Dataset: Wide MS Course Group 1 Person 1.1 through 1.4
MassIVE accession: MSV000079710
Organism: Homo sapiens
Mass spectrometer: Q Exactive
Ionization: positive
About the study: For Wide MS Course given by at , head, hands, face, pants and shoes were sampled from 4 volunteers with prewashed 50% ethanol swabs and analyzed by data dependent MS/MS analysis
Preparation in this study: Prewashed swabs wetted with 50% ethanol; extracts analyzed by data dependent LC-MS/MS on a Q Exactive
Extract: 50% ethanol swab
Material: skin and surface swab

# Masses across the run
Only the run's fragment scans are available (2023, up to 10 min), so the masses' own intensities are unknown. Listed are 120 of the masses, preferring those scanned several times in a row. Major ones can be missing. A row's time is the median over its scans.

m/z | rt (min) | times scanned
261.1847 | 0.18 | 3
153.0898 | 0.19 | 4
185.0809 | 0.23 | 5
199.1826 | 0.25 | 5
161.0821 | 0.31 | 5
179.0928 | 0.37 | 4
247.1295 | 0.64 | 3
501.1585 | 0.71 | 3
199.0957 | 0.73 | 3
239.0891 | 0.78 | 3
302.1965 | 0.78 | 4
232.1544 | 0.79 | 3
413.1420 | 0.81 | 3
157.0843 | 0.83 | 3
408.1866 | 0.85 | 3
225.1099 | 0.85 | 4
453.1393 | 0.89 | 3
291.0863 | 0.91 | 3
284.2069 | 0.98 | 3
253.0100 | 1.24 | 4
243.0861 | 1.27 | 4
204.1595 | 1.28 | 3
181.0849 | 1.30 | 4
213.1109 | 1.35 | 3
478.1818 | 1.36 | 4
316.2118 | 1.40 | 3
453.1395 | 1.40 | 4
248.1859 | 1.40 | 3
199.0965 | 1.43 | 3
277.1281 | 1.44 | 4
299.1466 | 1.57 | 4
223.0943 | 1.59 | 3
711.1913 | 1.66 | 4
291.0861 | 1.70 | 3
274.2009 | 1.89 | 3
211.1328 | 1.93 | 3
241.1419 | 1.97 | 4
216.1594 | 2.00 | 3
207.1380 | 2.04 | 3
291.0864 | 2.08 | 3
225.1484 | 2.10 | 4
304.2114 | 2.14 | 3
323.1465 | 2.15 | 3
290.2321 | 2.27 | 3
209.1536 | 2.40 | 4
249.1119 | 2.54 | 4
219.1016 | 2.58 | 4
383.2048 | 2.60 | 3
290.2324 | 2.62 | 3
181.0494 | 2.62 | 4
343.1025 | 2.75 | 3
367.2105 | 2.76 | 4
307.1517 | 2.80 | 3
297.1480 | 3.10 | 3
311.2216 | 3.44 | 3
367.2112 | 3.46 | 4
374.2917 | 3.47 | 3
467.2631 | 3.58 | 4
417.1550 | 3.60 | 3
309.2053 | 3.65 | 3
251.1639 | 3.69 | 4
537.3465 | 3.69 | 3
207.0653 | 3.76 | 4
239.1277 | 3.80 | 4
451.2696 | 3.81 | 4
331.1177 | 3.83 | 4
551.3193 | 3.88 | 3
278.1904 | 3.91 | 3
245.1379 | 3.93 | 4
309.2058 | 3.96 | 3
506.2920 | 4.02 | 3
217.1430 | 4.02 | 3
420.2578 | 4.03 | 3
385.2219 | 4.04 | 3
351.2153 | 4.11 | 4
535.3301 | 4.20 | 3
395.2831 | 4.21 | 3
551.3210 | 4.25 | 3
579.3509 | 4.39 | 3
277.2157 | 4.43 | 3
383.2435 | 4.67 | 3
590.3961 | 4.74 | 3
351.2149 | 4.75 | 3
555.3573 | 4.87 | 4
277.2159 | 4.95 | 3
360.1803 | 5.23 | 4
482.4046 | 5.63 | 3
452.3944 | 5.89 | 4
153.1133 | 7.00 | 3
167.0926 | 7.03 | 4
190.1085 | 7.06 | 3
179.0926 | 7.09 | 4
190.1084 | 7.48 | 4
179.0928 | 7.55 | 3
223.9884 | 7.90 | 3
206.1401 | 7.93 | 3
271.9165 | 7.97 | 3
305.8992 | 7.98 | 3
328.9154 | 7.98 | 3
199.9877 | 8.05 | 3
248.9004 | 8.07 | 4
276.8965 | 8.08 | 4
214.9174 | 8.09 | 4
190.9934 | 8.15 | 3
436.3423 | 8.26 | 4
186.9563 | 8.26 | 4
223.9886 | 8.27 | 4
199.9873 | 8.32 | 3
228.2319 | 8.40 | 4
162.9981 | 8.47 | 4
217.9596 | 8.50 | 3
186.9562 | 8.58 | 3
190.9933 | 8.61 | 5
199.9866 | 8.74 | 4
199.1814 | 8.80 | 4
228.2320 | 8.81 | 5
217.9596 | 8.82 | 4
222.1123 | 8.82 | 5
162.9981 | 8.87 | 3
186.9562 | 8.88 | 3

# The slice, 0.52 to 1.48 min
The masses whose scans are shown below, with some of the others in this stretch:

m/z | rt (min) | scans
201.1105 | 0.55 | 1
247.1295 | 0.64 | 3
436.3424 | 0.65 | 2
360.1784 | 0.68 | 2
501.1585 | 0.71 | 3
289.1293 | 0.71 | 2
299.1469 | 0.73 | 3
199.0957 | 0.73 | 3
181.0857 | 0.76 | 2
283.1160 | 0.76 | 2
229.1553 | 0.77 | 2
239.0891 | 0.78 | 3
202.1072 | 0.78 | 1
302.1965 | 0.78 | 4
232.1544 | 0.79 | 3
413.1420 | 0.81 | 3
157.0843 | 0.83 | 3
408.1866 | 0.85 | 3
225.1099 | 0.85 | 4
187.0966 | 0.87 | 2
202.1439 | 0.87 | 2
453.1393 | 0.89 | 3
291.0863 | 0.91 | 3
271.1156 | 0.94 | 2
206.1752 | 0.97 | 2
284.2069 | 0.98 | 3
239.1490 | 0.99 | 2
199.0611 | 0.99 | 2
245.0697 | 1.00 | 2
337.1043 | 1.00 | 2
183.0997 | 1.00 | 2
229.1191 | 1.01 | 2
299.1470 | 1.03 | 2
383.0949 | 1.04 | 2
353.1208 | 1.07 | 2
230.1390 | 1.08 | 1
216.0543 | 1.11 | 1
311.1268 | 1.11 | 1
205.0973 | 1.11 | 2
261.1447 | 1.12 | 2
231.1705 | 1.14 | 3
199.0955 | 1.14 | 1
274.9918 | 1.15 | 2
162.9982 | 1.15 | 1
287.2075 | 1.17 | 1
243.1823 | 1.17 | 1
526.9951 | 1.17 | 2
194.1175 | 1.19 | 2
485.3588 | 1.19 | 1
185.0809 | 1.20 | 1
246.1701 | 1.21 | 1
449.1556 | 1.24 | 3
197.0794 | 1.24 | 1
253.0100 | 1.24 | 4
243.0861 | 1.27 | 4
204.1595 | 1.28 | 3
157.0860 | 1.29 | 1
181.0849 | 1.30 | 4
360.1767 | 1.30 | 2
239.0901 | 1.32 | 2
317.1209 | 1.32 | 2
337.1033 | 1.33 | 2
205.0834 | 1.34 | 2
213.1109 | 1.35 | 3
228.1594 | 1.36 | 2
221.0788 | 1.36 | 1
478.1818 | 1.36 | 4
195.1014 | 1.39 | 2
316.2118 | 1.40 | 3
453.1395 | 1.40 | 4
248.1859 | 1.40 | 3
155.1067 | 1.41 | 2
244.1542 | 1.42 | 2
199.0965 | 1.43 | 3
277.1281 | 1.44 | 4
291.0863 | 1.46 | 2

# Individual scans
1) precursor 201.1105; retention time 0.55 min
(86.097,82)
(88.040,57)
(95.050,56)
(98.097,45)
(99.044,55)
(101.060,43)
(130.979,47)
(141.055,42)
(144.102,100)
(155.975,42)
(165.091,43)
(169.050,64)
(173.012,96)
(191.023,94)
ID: By mass alone: 144.102 C7H14NO2+, 141.055 C7H9O3+, 101.060 C5H9O2+, 99.044 C5H7O2+, 98.097 C6H12N+.

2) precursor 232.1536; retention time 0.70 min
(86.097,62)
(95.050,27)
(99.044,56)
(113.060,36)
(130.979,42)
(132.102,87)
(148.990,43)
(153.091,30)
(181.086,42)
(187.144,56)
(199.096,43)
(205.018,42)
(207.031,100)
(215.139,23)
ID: Tentative composition C11H22NO4+. Much of the strong signal is not assigned to this ion.

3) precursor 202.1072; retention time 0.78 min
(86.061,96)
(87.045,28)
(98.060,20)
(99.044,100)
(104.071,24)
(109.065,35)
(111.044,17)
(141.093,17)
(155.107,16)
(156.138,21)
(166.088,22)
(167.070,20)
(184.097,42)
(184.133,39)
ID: Ion formula C9H16NO4+; adduct and structure open. Possibly formed in the source. Estimated probability 1.00.
Fragment ions:
- 184.097 C9H14NO3+ (loss of H2O)
- 167.070 C9H11O3+ (loss of H2O + NH3)
- 111.044 C6H7O2+ (loss of C3H9NO2)
- 109.065 C7H9O+ (loss of C2H7NO3)
- 104.071 C4H10NO2+ (loss of C5H6O2)
- 99.044 C5H7O2+
- 98.060 C5H8NO+
- 87.045 C4H7O2+
- 86.061 C4H8NO+

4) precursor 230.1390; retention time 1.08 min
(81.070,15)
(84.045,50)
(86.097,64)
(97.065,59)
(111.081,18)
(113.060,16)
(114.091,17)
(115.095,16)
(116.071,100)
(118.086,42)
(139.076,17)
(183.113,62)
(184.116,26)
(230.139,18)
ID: Ion formula C11H20NO4+; adduct and structure open. Estimated probability 0.97.
Fragment ions:
- 230.139 precursor
- 139.076 C8H11O2+ (loss of C3H9NO2)
- 113.060 C6H9O2+
- 111.081 C7H11O+
- 97.065 C6H9O+
- 81.070 C6H9+

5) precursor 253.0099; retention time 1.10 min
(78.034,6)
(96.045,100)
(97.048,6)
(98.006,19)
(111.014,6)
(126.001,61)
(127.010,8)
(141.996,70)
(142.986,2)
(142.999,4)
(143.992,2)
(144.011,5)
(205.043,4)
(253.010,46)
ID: [M+H]+ of C10H8N2O2S2. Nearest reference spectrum Dipyrithione, [O-][n+]1ccccc1SSc1cccc[n+]1[O-]; the fit is partial, so an isomer is as likely.
Fragment ions:
- 253.010 precursor
- 205.043 C10H9N2OS+ (loss of OS)
- 141.996 C5H4NO2S+
- 126.001 C5H4NOS+
- 96.045 C5H6NO+
- 78.034 C5H4N+

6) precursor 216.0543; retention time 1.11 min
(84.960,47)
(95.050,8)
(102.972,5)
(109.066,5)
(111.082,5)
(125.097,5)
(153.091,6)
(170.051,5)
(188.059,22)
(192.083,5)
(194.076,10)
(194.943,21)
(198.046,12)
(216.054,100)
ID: Losses from the precursor: CO to 188.059. By mass alone: 95.050 C6H7O+.

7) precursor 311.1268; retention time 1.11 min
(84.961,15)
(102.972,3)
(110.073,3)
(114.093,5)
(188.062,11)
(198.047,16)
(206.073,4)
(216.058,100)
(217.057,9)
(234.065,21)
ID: Candidate ion formulas, none certain: C19H19O4+, score 0.37.

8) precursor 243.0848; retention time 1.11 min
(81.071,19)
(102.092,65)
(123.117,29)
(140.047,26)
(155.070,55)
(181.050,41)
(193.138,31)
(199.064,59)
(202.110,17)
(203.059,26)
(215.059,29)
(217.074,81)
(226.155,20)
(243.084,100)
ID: By mass alone: 155.070 C8H11O3+.

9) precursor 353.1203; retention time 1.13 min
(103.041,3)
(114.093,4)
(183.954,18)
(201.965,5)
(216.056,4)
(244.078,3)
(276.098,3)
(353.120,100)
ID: Tentative composition C15H22NaO8+. This ion alone may not settle the call.

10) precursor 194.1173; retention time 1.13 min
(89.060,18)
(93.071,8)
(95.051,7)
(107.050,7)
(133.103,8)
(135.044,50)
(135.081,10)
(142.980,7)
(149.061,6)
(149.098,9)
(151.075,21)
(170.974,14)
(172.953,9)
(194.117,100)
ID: Ion formula C11H16NO2+; adduct and structure open.

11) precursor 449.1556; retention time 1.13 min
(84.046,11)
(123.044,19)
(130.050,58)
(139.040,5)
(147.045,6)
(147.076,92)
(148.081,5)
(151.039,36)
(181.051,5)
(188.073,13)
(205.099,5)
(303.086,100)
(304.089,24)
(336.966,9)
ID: Ion C21H25N2O9+, likely [M+H]+ of C21H24N2O9; structure open. Estimated probability 0.87.
Structure candidates for C21H24N2O9 [M+H]+, most likely first:
- 15% NC(=O)CCC(NCc1c(O)cc(O)c2c1OC(c1ccc(O)c(O)c1)C(O)C2)C(=O)O (in silico)
- 85% not listed
Fragment ions:
- 303.086 C16H15O6+
- 151.039 C8H7O3+
- 147.076 C5H11N2O3+
- 139.040 C7H7O3+
- 130.050 C5H8NO3+
- 123.044 C7H7O2+

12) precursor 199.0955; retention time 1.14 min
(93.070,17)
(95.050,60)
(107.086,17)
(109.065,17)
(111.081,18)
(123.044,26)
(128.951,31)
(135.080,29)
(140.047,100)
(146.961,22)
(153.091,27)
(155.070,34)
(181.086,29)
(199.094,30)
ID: Ion C10H15O4+, likely [M+H]+ of C10H14O4; structure open. This scan alone may not settle the call. Estimated probability 0.71.
Fragment ions:
- 199.094 precursor
- 181.086 C10H13O3+ (loss of H2O)
- 155.070 C8H11O3+ (loss of C2H4O)
- 153.091 C9H13O2+ (loss of CH2O2)
- 140.047 C7H8O3+•
- 123.044 C7H7O2+ (loss of C3H8O2)
- 111.081 C7H11O+ (loss of C3H4O3)
- 109.065 C7H9O+ (loss of C3H6O3)
- 107.086 C8H11+ (loss of C2H4O4)
- 95.050 C6H7O+
- 93.070 C7H9+

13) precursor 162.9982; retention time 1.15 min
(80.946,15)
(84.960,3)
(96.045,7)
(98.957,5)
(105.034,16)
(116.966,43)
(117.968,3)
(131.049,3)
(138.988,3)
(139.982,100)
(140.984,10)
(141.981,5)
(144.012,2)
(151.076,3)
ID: Reads as inorganic or metal-containing ion. Estimated probability 0.80.

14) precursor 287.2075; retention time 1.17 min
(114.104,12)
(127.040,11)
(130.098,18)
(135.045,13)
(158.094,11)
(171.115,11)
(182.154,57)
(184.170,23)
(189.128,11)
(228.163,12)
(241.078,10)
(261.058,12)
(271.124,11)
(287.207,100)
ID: Candidate ion formulas, none certain: C13H27N4O3+, score 0.54. If right, neutral C13H26N4O3, [M+H]+. If C13H27N4O3+: peaks explained: 184.170 C11H22NO+, 182.154 C11H20NO+, 130.098 C5H12N3O+.

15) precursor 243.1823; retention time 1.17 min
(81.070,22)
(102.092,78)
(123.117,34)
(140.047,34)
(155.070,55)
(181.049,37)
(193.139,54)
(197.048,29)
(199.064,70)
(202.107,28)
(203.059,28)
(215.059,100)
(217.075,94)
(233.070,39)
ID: By mass alone: 123.117 C9H15+, 102.092 C5H12NO+, 81.070 C6H9+.

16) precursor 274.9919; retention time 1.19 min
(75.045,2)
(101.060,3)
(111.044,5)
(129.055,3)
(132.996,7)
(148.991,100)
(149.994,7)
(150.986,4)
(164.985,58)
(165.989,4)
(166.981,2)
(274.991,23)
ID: Ion formula C10H8N2NaO2S2+; adduct and structure open. Estimated probability 0.90. Class: Pyridines and derivatives.
Fragment ions:
- 274.991 precursor
- 164.985 C5H4NNaO2S+•
- 148.991 C5H4NNaOS+•
- 111.044 C6H7O2+

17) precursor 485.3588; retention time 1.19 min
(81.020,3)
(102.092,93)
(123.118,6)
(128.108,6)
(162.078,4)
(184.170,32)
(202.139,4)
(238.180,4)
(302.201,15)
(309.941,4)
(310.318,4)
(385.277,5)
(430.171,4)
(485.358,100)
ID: [M+H]+ of C26H48N2O6, probably CC1(C)CC(OC(=O)CCC(=O)OC2CC(C)(C)N(CCO)C(C)(C)C2)CC(C)(C)N1CCO. Estimated probability 0.70.
Structure candidates for C26H48N2O6 [M+H]+, most likely first:
- 70% CC1(C)CC(OC(=O)CCC(=O)OC2CC(C)(C)N(CCO)C(C)(C)C2)CC(C)(C)N1CCO
- 4% CCON1C(C)(C)CC(OC(=O)CCC(=O)OC2CC(C)(C)N(OCC)C(C)(C)C2)CC1(C)C
- 26% not listed
Fragment ions:
- 485.358 precursor
- 184.170 C11H22NO+
- 123.118 C9H15+
- 102.092 C5H12NO+

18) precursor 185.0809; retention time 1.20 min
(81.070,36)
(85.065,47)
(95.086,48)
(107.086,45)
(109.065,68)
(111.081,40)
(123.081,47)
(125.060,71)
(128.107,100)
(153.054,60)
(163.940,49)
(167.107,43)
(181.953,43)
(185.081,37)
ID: Ion C9H13O4+, likely [M+H]+ of C9H12O4; structure open.

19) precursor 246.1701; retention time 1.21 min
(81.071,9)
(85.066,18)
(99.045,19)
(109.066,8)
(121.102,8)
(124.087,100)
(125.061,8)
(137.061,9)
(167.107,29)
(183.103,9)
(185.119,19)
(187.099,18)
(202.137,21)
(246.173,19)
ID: Tentative composition C12H24NO4+.

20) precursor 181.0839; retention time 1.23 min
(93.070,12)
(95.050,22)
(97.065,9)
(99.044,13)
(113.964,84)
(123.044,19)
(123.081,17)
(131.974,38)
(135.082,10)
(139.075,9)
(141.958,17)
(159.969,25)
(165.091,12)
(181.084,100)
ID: Tentative composition C8H14NaO3+. The call may need more than this one scan.

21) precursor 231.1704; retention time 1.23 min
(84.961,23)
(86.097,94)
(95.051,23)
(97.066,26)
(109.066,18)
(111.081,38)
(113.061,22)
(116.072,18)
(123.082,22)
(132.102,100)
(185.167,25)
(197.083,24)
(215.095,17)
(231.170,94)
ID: Ion C11H23N2O3+, likely [M+H]+ of C11H22N2O3; structure open.

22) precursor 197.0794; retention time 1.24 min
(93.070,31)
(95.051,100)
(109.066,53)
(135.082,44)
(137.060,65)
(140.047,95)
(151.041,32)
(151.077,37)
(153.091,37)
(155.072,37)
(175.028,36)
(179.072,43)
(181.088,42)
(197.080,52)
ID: Tentative composition C8H14NaO4+. The call may need more than this one scan.

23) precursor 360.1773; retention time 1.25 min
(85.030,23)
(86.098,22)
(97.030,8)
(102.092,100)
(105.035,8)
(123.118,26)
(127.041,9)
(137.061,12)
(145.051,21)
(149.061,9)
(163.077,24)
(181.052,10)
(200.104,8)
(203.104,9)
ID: By mass alone: 145.051 C7H5N4+, 102.092 C5H12NO+.

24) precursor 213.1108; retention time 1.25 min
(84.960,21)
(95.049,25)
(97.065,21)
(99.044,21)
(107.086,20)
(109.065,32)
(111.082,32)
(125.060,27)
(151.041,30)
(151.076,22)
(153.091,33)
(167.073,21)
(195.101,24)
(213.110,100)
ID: Losses from the precursor: H2O to 195.101, C2H4O2 to 153.091. By mass alone: 151.076 C9H11O2+, 125.060 C7H9O2+, 109.065 C7H9O+, 107.086 C8H11+, 99.044 C5H7O2+, 97.065 C6H9O+, 95.049 C6H7O+.

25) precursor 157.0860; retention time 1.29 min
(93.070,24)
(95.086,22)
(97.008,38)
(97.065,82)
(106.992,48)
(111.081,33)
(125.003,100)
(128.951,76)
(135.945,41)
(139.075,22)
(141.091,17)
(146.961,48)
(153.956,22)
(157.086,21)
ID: Ion C8H13O3+, likely [M+H]+ of C8H12O3; structure open. Much of the strong signal is not assigned to this ion.

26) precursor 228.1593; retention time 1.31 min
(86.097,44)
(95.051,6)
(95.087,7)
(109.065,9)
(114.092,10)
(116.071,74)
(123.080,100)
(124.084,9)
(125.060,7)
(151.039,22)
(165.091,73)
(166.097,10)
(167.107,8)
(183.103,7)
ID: Ion formula C12H22NO3+; adduct and structure open. Estimated probability 1.00.
Fragment ions:
- 167.107 C10H15O2+ (loss of C2H7NO)
- 165.091 C10H13O2+
- 125.060 C7H9O2+
- 109.065 C7H9O+

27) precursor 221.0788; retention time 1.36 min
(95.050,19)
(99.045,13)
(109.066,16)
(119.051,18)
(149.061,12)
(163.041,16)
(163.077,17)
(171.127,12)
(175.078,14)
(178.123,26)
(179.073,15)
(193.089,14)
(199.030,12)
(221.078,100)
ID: Tentative composition C10H14NaO4+. This scan alone may not settle the call.

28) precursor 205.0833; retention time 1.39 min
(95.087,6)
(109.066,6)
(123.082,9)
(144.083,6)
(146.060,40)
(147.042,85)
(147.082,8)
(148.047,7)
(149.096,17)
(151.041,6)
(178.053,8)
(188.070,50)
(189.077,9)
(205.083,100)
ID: Tentative composition C10H14NaO3+.

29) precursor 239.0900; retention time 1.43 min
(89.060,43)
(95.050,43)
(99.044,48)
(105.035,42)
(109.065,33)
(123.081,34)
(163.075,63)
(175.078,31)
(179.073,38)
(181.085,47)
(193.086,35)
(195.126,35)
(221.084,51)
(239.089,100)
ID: Tentative composition C10H16NaO5+. This ion alone may not settle the call.

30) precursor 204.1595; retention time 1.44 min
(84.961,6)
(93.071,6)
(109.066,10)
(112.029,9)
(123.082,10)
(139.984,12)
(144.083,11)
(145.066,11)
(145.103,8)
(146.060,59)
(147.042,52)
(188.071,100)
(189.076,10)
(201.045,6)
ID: Tentative composition C10H22NO3+. The call may need more than this one scan. Much of the strong signal is not assigned to this ion.

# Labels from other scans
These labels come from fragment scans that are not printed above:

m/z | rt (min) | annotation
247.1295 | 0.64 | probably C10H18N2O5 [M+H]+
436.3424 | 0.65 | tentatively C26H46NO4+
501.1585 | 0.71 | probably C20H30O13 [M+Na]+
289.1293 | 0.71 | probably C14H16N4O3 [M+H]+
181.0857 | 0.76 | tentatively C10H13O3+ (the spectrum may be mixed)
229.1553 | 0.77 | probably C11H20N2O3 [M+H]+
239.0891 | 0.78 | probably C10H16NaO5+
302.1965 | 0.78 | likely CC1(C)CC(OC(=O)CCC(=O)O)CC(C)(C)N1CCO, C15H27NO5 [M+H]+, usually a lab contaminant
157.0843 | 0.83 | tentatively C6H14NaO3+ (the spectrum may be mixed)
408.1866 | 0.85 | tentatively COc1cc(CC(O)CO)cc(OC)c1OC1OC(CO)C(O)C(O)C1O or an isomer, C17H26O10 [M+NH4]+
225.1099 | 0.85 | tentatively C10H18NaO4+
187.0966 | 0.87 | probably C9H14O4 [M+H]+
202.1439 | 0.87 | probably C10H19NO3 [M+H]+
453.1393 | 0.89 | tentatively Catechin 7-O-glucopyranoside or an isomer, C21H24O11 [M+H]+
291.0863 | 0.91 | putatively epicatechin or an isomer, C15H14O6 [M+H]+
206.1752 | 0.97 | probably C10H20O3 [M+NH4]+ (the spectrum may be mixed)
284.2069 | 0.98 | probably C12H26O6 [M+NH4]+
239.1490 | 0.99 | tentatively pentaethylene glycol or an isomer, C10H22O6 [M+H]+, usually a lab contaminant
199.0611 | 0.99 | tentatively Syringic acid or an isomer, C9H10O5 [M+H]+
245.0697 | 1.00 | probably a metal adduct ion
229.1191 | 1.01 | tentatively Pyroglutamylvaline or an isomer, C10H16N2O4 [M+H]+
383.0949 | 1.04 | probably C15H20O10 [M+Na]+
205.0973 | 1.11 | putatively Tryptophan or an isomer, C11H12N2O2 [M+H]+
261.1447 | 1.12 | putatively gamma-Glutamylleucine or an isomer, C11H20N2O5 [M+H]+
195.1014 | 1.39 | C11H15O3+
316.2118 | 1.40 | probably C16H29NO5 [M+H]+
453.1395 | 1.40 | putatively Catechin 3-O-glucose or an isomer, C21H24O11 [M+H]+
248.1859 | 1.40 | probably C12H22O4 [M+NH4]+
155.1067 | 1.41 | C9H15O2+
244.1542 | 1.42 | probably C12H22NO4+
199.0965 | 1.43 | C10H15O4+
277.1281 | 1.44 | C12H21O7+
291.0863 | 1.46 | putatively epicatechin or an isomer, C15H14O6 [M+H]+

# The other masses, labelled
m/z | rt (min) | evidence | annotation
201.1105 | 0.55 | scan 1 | unassigned
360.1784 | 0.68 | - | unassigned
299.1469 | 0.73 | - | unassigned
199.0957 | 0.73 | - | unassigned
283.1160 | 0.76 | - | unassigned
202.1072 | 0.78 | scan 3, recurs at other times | C9H16NO4+ (perhaps background, or a peak's tail)
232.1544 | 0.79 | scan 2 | tentatively C11H22NO4+ (the spectrum may be mixed)
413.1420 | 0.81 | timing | probably [M+Na]+ of the molecule that gives 408.1866 (tentatively COc1cc(CC(O)CO)cc(OC)c1OC1OC(CO)C(O)C(O)C1O or an isomer)
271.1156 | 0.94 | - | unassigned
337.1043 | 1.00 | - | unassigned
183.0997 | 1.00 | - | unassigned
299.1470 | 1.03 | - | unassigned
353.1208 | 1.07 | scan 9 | tentatively C15H22NaO8+
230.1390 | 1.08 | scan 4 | C11H20NO4+
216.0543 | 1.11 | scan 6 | unassigned
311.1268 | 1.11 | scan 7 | unassigned
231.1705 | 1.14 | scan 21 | probably C11H22N2O3 [M+H]+
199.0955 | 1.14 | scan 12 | probably C10H14O4 [M+H]+
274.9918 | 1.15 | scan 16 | C10H8N2NaO2S2+
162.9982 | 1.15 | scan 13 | probably an inorganic or metal-containing ion
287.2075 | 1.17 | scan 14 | unassigned
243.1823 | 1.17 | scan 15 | unassigned
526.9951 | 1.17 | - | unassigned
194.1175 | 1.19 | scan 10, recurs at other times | probably C11H16NO2+ (perhaps background, or a peak's tail)
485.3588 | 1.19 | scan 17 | likely CC1(C)CC(OC(=O)CCC(=O)OC2CC(C)(C)N(CCO)C(C)(C)C2)CC(C)(C)N1CCO, C26H48N2O6 [M+H]+, usually a lab contaminant
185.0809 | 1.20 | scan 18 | probably C9H12O4 [M+H]+
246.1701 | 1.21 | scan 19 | tentatively C12H24NO4+
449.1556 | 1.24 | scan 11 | probably C21H24N2O9 [M+H]+
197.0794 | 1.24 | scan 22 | tentatively C8H14NaO4+
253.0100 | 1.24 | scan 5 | tentatively Dipyrithione or an isomer, C10H8N2O2S2 [M+H]+, usually a lab contaminant
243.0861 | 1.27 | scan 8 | unassigned
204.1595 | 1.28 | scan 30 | tentatively C10H22NO3+ (the spectrum may be mixed)
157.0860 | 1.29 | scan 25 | probably C8H12O3 [M+H]+ (the spectrum may be mixed)
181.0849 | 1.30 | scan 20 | tentatively C8H14NaO3+
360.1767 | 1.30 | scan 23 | unassigned
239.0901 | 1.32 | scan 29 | tentatively C10H16NaO5+
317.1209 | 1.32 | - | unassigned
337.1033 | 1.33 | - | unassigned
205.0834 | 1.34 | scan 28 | tentatively C10H14NaO3+
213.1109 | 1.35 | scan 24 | unassigned
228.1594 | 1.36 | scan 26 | C12H22NO3+
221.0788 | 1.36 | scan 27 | tentatively C10H14NaO4+
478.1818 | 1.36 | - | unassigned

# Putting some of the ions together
- At 0.85 min, 2 masses probably come from one molecule, tentatively COc1cc(CC(O)CO)cc(OC)c1OC1OC(CO)C(O)C(O)C1O or an isomer (C17H26O10): 408.1866 [M+NH4]+ and 413.1420 [M+Na]+.